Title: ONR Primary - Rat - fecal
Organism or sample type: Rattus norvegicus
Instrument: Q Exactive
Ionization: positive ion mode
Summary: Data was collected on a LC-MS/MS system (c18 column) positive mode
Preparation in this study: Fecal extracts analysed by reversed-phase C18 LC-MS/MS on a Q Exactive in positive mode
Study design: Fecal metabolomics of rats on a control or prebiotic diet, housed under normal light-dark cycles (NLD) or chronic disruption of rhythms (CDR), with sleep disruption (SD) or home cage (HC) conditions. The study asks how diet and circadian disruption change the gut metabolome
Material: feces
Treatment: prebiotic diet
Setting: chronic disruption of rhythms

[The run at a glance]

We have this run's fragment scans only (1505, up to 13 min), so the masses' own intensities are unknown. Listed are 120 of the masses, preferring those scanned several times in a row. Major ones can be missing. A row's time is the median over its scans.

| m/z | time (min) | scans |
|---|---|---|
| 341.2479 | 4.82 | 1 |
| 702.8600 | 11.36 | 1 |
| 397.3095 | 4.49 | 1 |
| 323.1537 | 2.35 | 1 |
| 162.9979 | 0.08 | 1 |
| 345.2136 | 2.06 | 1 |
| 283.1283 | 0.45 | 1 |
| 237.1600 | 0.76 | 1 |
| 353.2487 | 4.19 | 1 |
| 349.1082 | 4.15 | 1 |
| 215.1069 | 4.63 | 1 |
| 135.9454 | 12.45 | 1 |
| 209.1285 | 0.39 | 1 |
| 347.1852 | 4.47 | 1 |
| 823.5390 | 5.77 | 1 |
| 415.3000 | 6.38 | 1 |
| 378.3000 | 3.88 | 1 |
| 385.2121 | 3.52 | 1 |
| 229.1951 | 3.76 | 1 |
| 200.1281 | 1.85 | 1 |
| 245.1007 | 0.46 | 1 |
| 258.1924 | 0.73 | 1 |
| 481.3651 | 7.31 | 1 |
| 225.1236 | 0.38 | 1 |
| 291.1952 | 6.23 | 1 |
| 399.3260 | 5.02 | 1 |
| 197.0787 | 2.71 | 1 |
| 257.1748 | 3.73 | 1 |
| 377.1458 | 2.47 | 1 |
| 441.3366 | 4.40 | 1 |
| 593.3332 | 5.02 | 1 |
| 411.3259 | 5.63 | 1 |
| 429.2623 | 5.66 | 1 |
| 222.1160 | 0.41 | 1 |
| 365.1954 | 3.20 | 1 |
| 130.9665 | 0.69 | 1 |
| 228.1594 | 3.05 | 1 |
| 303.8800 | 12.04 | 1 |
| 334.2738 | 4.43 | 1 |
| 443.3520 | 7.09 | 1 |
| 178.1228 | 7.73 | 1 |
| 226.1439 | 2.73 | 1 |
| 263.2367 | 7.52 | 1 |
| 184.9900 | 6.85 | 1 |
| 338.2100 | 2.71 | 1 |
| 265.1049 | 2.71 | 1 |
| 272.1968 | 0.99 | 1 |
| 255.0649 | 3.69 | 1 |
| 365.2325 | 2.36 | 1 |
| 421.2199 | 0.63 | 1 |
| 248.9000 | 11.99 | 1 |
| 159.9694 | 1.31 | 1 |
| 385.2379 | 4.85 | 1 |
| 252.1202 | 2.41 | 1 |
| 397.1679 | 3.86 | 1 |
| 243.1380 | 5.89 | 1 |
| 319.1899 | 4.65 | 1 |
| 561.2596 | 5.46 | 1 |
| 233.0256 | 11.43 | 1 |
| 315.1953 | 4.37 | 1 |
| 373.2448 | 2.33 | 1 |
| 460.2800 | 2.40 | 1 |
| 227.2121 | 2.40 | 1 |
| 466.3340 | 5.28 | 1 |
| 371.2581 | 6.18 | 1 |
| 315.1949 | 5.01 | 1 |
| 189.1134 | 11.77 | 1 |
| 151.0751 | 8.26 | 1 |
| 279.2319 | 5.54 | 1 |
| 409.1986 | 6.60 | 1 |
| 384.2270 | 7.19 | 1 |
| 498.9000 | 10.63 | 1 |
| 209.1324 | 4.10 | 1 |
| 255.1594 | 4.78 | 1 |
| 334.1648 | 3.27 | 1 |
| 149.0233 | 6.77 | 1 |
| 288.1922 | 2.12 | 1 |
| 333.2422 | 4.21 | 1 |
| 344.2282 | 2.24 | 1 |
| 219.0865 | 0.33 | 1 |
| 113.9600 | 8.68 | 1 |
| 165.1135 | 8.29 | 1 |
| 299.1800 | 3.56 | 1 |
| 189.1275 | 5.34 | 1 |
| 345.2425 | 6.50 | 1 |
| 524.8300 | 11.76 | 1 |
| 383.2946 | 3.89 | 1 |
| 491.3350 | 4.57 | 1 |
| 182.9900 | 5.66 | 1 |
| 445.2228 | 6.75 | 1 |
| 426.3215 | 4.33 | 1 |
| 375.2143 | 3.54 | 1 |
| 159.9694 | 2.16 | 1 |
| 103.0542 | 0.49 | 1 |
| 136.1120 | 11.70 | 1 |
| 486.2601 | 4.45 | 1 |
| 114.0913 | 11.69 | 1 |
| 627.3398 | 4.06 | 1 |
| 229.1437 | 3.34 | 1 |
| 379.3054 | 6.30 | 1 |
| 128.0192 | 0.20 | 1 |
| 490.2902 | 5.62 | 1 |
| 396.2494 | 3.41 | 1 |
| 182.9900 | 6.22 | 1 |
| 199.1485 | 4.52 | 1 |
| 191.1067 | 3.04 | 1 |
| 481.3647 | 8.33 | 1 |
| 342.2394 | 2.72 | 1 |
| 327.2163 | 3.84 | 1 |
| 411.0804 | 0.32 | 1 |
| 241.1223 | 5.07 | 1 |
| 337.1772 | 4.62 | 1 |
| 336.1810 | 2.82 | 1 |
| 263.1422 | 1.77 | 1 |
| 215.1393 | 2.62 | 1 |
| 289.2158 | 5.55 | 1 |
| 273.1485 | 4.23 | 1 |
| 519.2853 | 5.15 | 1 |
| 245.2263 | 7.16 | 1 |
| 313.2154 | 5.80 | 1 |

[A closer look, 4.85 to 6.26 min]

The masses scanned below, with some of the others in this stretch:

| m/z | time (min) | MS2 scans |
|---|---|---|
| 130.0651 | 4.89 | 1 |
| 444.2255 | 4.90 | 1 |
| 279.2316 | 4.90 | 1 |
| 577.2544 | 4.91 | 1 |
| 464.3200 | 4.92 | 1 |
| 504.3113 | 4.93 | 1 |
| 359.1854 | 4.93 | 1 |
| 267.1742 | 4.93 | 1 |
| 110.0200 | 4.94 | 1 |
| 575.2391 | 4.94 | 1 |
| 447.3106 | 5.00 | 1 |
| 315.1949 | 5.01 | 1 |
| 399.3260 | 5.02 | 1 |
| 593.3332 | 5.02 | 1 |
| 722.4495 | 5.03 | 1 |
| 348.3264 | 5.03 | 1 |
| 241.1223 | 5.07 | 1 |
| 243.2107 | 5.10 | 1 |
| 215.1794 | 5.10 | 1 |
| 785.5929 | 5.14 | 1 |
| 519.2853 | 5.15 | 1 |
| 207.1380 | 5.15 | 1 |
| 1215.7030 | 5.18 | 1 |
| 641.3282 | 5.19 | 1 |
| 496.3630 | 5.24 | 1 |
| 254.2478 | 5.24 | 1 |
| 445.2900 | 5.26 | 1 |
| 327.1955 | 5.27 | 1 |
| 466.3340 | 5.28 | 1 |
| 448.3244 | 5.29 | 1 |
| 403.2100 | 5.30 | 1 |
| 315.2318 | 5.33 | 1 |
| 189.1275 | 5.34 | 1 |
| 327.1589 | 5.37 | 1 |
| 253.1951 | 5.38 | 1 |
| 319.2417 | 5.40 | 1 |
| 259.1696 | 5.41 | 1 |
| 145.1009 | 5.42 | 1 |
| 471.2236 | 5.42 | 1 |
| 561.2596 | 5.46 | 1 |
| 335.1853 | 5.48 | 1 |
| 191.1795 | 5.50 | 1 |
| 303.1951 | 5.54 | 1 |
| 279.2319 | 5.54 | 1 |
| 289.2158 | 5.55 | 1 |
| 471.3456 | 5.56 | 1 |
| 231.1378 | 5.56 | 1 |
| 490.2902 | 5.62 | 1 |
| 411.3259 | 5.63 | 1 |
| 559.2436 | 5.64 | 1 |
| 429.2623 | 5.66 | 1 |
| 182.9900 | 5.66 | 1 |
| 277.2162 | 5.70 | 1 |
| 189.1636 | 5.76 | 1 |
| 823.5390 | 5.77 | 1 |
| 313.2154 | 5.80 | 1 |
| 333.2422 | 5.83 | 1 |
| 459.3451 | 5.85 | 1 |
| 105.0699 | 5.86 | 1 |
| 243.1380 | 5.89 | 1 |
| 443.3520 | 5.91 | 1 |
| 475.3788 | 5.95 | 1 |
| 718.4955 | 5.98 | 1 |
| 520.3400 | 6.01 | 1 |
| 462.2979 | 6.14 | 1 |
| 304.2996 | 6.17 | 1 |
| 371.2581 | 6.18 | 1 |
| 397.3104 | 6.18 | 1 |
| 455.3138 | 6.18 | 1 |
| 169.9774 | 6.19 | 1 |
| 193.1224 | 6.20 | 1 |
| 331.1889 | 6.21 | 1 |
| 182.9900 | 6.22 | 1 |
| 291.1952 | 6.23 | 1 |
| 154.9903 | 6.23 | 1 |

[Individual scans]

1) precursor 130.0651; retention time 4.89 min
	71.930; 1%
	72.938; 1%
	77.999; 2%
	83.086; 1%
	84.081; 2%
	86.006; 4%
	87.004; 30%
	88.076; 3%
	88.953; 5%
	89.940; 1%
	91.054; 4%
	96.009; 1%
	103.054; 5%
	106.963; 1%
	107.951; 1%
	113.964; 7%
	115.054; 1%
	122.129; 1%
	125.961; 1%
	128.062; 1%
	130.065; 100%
Mass differences fit HCN to 103.054. By mass alone: 103.054 C8H7+. No confident formula. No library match.

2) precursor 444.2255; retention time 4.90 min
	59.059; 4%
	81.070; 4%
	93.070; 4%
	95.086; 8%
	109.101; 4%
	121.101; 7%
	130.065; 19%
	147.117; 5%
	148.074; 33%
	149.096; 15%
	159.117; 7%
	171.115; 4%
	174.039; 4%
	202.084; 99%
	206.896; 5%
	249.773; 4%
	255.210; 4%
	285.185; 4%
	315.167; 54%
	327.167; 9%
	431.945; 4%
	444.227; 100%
Best ion formula, uncertain: C25H31N3NaO3+.
Fragment ions: 444.227 precursor | 315.167 C16H24N2NaO3+ loss of C9H7N | 202.084 C10H13NNaO2+ | 159.117 C12H15+ | 149.096 C10H13O+ | 148.074 C7H11NNaO+ | 147.117 C11H15+ | 130.065 C9H8N+ | 121.101 C9H13+ | 109.101 C8H13+ | 95.086 C7H11+ | 93.070 C7H9+ | 81.070 C6H9+

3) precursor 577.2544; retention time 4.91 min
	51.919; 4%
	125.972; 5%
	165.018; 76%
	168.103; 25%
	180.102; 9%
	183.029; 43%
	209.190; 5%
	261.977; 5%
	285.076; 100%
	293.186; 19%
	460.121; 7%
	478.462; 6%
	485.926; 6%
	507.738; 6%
By mass alone: 168.103 C9H14NO2+. Candidate ion formulas, none certain: C32H37N2O8+, score 0.35. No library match.

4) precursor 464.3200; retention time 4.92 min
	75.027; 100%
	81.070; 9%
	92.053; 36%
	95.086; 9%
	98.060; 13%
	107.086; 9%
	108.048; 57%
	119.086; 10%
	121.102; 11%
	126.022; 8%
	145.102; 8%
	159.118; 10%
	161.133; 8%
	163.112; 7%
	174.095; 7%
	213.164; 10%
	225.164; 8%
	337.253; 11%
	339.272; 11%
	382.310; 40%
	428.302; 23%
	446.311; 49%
Best ion formula, uncertain: C27H46NO3S+.
Fragment ions: 446.311 C27H44NO2S+ loss of H2O | 382.310 C26H40NO+ | 339.272 C21H39OS+ loss of C6H7NO2 | 337.253 C24H33O+ | 225.164 C17H21+ | 213.164 C16H21+ | 174.095 C8H16NOS+ | 163.112 C11H15O+ | 161.133 C12H17+ | 159.118 C12H15+ | 145.102 C11H13+ | 126.022 C2H8NO3S+ | 121.102 C9H13+ | 119.086 C9H11+ | 108.048 C3H10NOS+ | 107.086 C8H11+ | 98.060 C5H8NO+ | 95.086 C7H11+ | 92.053 C3H10NS+ | 81.070 C6H9+ | 75.027 C3H7S+

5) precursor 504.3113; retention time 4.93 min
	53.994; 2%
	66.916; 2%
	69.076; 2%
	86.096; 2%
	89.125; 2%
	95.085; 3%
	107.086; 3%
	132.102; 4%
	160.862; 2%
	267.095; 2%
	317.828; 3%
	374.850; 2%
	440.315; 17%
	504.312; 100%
Best ion formula, uncertain: C27H47NNaO4S+.
Fragment ions: 504.312 precursor | 440.315 C26H43NNaO3+ loss of CH4OS | 132.102 C6H14NO2+ | 107.086 C8H11+ | 95.085 C7H11+ | 86.096 C5H12N+

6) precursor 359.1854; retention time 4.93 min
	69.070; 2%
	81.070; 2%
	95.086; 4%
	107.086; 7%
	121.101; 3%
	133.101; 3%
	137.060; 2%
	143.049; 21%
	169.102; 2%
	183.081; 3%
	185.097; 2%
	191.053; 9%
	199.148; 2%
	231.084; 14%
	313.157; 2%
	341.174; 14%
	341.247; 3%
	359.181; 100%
By mass alone: 169.102 C13H13+, 133.101 C10H13+, 121.101 C9H13+, 107.086 C8H11+, 95.086 C7H11+, 81.070 C6H9+, 69.070 C5H9+. No confident formula. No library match.

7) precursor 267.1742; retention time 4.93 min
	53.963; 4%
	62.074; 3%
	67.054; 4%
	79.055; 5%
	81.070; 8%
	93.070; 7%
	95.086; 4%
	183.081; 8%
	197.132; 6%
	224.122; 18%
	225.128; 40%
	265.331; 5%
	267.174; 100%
Ion formula C19H23O+; adduct and structure open. This scan alone may not settle the call.
Fragment ions: 267.174 precursor | 225.128 C16H17O+ loss of C3H6 | 197.132 C15H17+ loss of C4H6O | 183.081 C13H11O+ loss of C6H12 | 95.086 C7H11+ loss of C12H12O | 93.070 C7H9+ loss of C12H14O | 81.070 C6H9+ loss of C13H14O | 79.055 C6H7+ loss of C13H16O | 67.054 C5H7+
Possible structures for C19H22O [M+H]+ (probability): 4-benzylidene-2,6-di(propan-2-yl)cyclohexa-2,5-dien-1-one, CC(C)C1=CC(=Cc2ccccc2)C=C(C(C)C)C1=O: 0.06 | 3,8-di(propan-2-yl)-6H-benzo[c]chromene, CC(C)c1ccc2c(c1)COc1cc(C(C)C)ccc1-2: 0.03 | 3,8-dipropyl-6H-benzo[c]chromene, CCCc1ccc2c(c1)COc1cc(CCC)ccc1-2: 0.03 | none of these: 0.88

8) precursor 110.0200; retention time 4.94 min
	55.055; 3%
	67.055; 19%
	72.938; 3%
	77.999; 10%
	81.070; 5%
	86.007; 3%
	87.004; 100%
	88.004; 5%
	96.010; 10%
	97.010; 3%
No confident formula. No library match.

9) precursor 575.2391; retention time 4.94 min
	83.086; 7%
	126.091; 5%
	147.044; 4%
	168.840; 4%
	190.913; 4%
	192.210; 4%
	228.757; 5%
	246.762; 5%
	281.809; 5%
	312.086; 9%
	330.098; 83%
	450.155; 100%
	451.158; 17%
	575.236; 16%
By mass alone: 83.086 C6H11+. Candidate ion formulas, none certain: C32H35N2O8+, score 0.34. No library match.

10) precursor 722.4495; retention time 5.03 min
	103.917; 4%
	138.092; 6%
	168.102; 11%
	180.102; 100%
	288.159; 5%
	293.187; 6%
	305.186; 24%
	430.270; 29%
By mass alone: 168.102 C9H14NO2+, 138.092 C8H12NO+. No confident formula. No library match.

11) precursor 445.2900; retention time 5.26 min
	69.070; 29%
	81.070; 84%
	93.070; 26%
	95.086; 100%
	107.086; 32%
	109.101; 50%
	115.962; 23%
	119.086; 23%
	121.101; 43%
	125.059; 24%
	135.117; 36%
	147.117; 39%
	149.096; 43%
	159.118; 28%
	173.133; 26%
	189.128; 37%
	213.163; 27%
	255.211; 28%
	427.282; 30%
Candidate ion formulas, none certain: C22H41N2O7+, score 0.69. Top candidate: [M+H]+ of C22H40N2O7. Under C22H41N2O7+: assigned ions: 427.282 C22H39N2O6+, 255.211 C19H27+, 213.163 C16H21+, 189.128 C13H17O+, 173.133 C13H17+, 159.118 C12H15+, 149.096 C10H13O+, 147.117 C11H15+, 135.117 C10H15+, 125.059 C7H9O2+, 121.101 C9H13+, 119.086 C9H11+, 109.101 C8H13+, 107.086 C8H11+, 95.086 C7H11+, 93.070 C7H9+, 81.070 C6H9+, 69.070 C5H9+. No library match.

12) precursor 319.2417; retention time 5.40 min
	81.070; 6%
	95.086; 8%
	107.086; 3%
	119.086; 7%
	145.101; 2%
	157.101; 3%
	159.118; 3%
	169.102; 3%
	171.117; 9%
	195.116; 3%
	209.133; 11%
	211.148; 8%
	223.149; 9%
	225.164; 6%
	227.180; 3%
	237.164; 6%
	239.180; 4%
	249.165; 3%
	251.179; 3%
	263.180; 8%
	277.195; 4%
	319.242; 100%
Ion formula C24H31+; adduct and structure open.
Fragment ions: 319.242 precursor | 277.195 C21H25+ loss of C3H6 | 263.180 C20H23+ loss of C4H8 | 251.179 C19H23+ loss of C5H8 | 249.165 C19H21+ loss of C5H10 | 239.180 C18H23+ loss of C6H8 | 237.164 C18H21+ loss of C6H10 | 227.180 C17H23+ loss of C7H8 | 225.164 C17H21+ loss of C7H10 | 223.149 C17H19+ loss of C7H12 | 211.148 C16H19+ loss of C8H12 | 209.133 C16H17+ loss of C8H14 | 171.117 C13H15+ loss of C11H16 | 169.102 C13H13+ loss of C11H18 | 159.118 C12H15+ loss of C12H16 | 157.101 C12H13+ loss of C12H18 | 145.101 C11H13+ loss of C13H18 | 119.086 C9H11+ | 107.086 C8H11+ | 95.086 C7H11+ | 81.070 C6H9+

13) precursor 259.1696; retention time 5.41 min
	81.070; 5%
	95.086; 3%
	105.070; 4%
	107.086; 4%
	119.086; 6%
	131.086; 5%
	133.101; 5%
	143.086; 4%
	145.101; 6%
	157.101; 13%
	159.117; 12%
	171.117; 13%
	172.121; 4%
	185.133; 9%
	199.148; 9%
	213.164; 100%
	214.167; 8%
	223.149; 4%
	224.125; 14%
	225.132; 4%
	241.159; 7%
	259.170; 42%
Ion formula C17H23O2+; adduct and structure open.
Fragment ions: 259.170 precursor | 241.159 C17H21O+ loss of H2O | 213.164 C16H21+ loss of CH2O2 | 199.148 C15H19+ loss of C2H4O2 | 185.133 C14H17+ loss of C3H6O2 | 171.117 C13H15+ loss of C4H8O2 | 159.117 C12H15+ loss of C5H8O2 | 157.101 C12H13+ loss of C5H10O2 | 145.101 C11H13+ loss of C6H10O2 | 143.086 C11H11+ loss of C6H12O2 | 133.101 C10H13+ loss of C7H10O2 | 131.086 C10H11+ loss of C7H12O2 | 119.086 C9H11+ loss of C8H12O2 | 81.070 C6H9+ loss of C11H14O2
Possible structures for C17H22O2 [M+H]+ (probability): C=C1CCC2C(OC(=O)C23CC3C)C2C(=C)CCC12: 0.10 | none of these: 0.90

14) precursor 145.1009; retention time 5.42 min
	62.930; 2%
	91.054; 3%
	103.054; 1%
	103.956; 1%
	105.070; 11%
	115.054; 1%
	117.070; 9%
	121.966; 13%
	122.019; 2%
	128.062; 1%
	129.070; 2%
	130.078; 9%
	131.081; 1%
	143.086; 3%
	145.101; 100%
Ion formula C11H13+; adduct and structure open.
Fragment ions: 145.101 precursor | 130.078 C10H10+• | 129.070 C10H9+ loss of CH4 | 117.070 C9H9+ loss of C2H4 | 115.054 C9H7+ loss of C2H6 | 105.070 C8H9+ loss of C3H4 | 103.054 C8H7+ loss of C3H6 | 91.054 C7H7+ loss of C4H6

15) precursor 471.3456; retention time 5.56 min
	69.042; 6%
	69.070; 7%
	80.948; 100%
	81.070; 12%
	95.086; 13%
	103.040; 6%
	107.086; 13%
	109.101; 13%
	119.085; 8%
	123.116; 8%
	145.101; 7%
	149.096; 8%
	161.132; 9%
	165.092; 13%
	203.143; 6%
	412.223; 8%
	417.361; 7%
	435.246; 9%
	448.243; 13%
Best ion formula, uncertain: C30H47O4+. This scan alone may not settle the call.

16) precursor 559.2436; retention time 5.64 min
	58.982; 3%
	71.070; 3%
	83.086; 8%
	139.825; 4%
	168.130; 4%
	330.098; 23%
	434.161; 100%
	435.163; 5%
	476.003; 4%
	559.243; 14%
By mass alone: 83.086 C6H11+. Candidate ion formulas, none certain: C32H35N2O7+, score 0.21. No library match.

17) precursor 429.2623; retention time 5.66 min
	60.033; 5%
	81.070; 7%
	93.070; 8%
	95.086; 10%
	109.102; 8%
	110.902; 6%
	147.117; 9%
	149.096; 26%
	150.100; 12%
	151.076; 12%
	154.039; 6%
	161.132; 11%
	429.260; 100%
By mass alone: 149.096 C10H13O+, 147.117 C11H15+, 109.102 C8H13+, 95.086 C7H11+, 93.070 C7H9+, 81.070 C6H9+. No confident formula. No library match.

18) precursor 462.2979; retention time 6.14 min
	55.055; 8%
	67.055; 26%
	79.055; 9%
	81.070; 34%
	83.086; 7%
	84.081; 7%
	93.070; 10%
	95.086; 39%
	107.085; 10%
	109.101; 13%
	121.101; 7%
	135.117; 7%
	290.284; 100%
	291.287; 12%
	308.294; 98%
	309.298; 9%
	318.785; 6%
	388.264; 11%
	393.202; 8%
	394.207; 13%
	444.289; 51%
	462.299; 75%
Probably LPE O-18:3, C23H44NO6P, as [M+H]+.
Fragment ions: 462.299 precursor | 444.289 C23H43NO5P+ loss of H2O | 290.284 C20H36N+ loss of C3H9O6P | 135.117 C10H15+ | 121.101 C9H13+ | 109.101 C8H13+ | 107.085 C8H11+ | 95.086 C7H11+ | 93.070 C7H9+ | 84.081 C5H10N+ | 83.086 C6H11+ | 81.070 C6H9+ | 79.055 C6H7+ | 67.055 C5H7+ | 55.055 C4H7+

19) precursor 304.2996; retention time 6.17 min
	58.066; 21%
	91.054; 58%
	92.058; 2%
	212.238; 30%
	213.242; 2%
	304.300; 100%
[M]+ of C21H38N; probably Benzododecinium, CCCCCCCCCCCC[N+](C)(C)Cc1ccccc1 or a near isomer.
Fragment ions: 304.300 precursor | 212.238 C14H30N+ loss of C7H8 | 91.054 C7H7+ | 58.066 C3H8N+

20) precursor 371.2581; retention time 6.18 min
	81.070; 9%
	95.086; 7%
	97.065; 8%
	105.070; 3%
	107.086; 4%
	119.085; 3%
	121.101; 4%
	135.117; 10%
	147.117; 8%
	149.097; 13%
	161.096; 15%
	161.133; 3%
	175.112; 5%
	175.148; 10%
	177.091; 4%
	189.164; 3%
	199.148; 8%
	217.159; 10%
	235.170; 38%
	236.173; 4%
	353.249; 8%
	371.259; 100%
Likely 3-oxochola-4,6-dien-24-oate, CC(CCC(=O)O)C1CCC2C3C=CC4=CC(=O)CCC4(C)C3CCC12C (C24H34O3, [M+H]+).
Fragment ions: 371.259 precursor | 353.249 C24H33O2+ loss of H2O | 235.170 C15H23O2+ loss of C9H12O | 217.159 C15H21O+ loss of C9H14O2 | 199.148 C15H19+ loss of C9H16O3 | 189.164 C14H21+ loss of C10H14O3 | 177.091 C11H13O2+ loss of C13H22O | 175.148 C13H19+ loss of C11H16O3 | 175.112 C12H15O+ loss of C12H20O2 | 161.133 C12H17+ | 161.096 C11H13O+ | 149.097 C10H13O+ | 147.117 C11H15+ | 135.117 C10H15+ | 121.101 C9H13+ | 119.085 C9H11+ | 107.086 C8H11+ | 105.070 C8H9+ | 97.065 C6H9O+ | 95.086 C7H11+ | 81.070 C6H9+
Possible structures for C24H34O3 [M+H]+ (probability): 3-oxochola-4,6-dien-24-oate, CC(CCC(=O)O)C1CCC2C3C=CC4=CC(=O)CCC4(C)C3CCC12C: 0.86 | none of these: 0.14

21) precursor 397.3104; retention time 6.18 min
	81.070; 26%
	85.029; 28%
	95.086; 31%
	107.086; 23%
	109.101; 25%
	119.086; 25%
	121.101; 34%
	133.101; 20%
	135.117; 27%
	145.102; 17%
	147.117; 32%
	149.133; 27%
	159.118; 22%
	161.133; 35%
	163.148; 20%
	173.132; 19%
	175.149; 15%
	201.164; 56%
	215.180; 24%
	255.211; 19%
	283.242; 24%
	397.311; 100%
Ion formula C27H41O2+; adduct and structure open.
Fragment ions: 397.311 precursor | 283.242 C21H31+ loss of C6H10O2 | 255.211 C19H27+ loss of C8H14O2 | 215.180 C16H23+ loss of C11H18O2 | 201.164 C15H21+ loss of C12H20O2 | 175.149 C13H19+ | 173.132 C13H17+ | 163.148 C12H19+ | 161.133 C12H17+ | 159.118 C12H15+ | 149.133 C11H17+ | 147.117 C11H15+ | 145.102 C11H13+ | 135.117 C10H15+ | 133.101 C10H13+ | 121.101 C9H13+ | 119.086 C9H11+ | 109.101 C8H13+ | 107.086 C8H11+ | 95.086 C7H11+ | 85.029 C4H5O2+ | 81.070 C6H9+

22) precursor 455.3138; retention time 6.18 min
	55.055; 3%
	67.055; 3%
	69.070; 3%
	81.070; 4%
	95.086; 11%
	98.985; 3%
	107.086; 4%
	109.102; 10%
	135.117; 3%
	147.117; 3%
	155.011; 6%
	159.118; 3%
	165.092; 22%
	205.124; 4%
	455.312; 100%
Best ion formula, uncertain: C27H44NaO4+. This scan alone may not settle the call.
Fragment ions: 455.312 precursor | 165.092 C10H13O2+ | 159.118 C12H15+ | 147.117 C11H15+ | 135.117 C10H15+ | 109.102 C8H13+ | 107.086 C8H11+ | 95.086 C7H11+ | 81.070 C6H9+ | 69.070 C5H9+ | 67.055 C5H7+ | 55.055 C4H7+

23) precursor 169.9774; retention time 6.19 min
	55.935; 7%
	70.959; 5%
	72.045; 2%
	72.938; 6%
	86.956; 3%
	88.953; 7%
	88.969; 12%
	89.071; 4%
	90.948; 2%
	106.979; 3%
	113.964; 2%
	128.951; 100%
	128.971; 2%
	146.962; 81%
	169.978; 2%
Reads as inorganic or metal-containing ion.

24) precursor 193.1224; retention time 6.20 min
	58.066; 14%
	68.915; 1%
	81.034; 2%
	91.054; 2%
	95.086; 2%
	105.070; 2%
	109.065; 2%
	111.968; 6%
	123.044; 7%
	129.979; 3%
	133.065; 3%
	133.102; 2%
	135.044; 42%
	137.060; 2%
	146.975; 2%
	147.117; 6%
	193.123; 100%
Ion C12H17O2+, likely [M+H]+ of C12H16O2; structure open.
Fragment ions: 193.123 precursor | 147.117 C11H15+ loss of CH2O2 | 137.060 C8H9O2+ loss of C4H8 | 135.044 C8H7O2+ loss of C4H10 | 133.102 C10H13+ loss of C2H4O2 | 133.065 C9H9O+ loss of C3H8O | 123.044 C7H7O2+ loss of C5H10 | 95.086 C7H11+ loss of C5H6O2

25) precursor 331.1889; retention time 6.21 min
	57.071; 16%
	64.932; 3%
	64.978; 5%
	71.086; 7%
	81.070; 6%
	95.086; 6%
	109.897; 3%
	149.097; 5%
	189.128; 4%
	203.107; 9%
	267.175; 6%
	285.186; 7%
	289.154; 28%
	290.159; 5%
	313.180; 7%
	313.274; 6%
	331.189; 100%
Best ion formula, uncertain: C20H27O4+. This scan alone may not settle the call.
Fragment ions: 331.189 precursor | 313.180 C20H25O3+ loss of H2O | 285.186 C19H25O2+ loss of CH2O2 | 267.175 C19H23O+ loss of CH2O2 + H2O | 203.107 C13H15O2+ loss of C7H12O2 | 189.128 C13H17O+ loss of C7H10O3 | 149.097 C10H13O+ loss of C10H14O3 | 95.086 C7H11+ | 81.070 C6H9+ | 71.086 C5H11+ | 57.071 C4H9+

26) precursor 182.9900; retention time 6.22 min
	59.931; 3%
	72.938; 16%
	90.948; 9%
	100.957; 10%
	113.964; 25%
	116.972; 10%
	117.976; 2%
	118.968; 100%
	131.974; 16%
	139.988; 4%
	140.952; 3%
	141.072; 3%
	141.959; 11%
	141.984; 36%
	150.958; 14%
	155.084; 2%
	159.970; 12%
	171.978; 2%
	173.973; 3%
Reads as inorganic or metal-containing ion.

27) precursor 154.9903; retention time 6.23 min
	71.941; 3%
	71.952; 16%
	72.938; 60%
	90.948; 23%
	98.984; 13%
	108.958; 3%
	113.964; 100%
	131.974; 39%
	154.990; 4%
Reads as inorganic or metal-containing ion.

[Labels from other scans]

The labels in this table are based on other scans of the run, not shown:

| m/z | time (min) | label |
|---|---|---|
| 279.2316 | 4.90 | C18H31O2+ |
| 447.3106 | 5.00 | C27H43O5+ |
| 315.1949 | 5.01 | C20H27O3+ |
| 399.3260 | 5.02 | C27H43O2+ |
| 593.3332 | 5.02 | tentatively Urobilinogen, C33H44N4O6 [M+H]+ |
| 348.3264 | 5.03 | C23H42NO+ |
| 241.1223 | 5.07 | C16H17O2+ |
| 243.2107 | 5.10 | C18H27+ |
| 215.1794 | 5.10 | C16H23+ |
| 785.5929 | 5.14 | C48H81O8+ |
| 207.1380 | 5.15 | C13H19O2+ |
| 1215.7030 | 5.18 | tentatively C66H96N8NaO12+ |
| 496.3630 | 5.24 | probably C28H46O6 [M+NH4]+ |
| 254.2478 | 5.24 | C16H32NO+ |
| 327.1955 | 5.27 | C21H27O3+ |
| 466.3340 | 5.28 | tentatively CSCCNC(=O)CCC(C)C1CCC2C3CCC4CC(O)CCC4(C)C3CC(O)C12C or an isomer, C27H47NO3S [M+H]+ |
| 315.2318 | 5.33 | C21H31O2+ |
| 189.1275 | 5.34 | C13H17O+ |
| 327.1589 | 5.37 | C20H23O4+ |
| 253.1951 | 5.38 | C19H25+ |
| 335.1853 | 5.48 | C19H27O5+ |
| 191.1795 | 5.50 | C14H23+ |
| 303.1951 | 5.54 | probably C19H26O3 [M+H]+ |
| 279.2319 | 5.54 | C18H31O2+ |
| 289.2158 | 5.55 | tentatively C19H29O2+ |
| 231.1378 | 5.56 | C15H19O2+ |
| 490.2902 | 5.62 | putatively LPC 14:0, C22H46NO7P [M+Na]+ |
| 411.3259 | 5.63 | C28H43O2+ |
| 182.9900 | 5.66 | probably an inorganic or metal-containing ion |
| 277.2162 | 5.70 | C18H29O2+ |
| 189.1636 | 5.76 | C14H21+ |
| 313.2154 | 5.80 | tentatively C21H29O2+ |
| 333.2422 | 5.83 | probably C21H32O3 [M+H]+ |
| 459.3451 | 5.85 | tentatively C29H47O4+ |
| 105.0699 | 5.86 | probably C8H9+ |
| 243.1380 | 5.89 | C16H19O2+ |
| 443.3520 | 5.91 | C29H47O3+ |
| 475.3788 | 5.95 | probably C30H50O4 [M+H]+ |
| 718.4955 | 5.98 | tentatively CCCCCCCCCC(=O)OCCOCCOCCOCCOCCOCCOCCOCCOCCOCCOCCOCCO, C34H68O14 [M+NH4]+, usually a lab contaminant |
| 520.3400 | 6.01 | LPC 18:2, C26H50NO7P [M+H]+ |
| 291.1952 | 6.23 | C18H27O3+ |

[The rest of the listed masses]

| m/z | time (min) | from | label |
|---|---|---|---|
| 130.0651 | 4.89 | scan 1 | unlabelled |
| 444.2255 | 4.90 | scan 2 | tentatively C25H31N3NaO3+ |
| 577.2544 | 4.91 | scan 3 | unlabelled |
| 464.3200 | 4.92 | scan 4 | tentatively C27H46NO3S+ |
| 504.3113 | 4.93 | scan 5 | tentatively C27H47NNaO4S+ |
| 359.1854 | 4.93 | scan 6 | unlabelled |
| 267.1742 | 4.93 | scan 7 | probably C19H23O+ |
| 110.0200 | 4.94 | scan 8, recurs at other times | unlabelled (perhaps background, or a peak's tail) |
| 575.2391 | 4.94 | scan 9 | unlabelled |
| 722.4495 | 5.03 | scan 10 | unlabelled |
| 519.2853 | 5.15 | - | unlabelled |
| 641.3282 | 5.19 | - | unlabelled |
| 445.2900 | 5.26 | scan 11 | unlabelled |
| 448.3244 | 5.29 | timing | probably [M+H-H2O]+ of the molecule that gives 466.3340 (C27H47NO3S) |
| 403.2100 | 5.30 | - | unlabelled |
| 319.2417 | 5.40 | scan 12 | C24H31+ |
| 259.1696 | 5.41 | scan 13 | C17H23O2+ |
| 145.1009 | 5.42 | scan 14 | C11H13+ |
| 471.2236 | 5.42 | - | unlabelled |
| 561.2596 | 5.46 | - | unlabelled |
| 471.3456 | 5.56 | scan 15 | tentatively C30H47O4+ |
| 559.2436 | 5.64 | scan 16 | unlabelled |
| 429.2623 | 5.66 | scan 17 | unlabelled |
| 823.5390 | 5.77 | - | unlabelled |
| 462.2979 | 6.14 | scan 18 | likely LPE O-18:3, C23H44NO6P [M+H]+ |
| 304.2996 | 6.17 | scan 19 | likely Benzododecinium or an isomer, C21H38N [M]+, usually a lab contaminant |
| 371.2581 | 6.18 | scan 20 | likely 3-oxochola-4,6-dien-24-oate, C24H34O3 [M+H]+ |
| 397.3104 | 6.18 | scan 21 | C27H41O2+ |
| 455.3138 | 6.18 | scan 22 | tentatively C27H44NaO4+ |
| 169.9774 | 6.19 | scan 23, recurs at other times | probably an inorganic or metal-containing ion (perhaps background, or a peak's tail) |
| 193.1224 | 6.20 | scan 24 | probably C12H16O2 [M+H]+ |
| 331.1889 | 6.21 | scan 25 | tentatively C20H27O4+ |
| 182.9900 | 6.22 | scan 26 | probably an inorganic or metal-containing ion |
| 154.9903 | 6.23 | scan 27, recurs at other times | probably an inorganic or metal-containing ion (perhaps background, or a peak's tail) |

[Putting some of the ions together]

- At 5.28 min, 2 masses probably come from one molecule, tentatively CSCCNC(=O)CCC(C)C1CCC2C3CCC4CC(O)CCC4(C)C3CC(O)C12C or an isomer (C27H47NO3S): 466.3340 [M+H]+ and 448.3244 [M+H-H2O]+.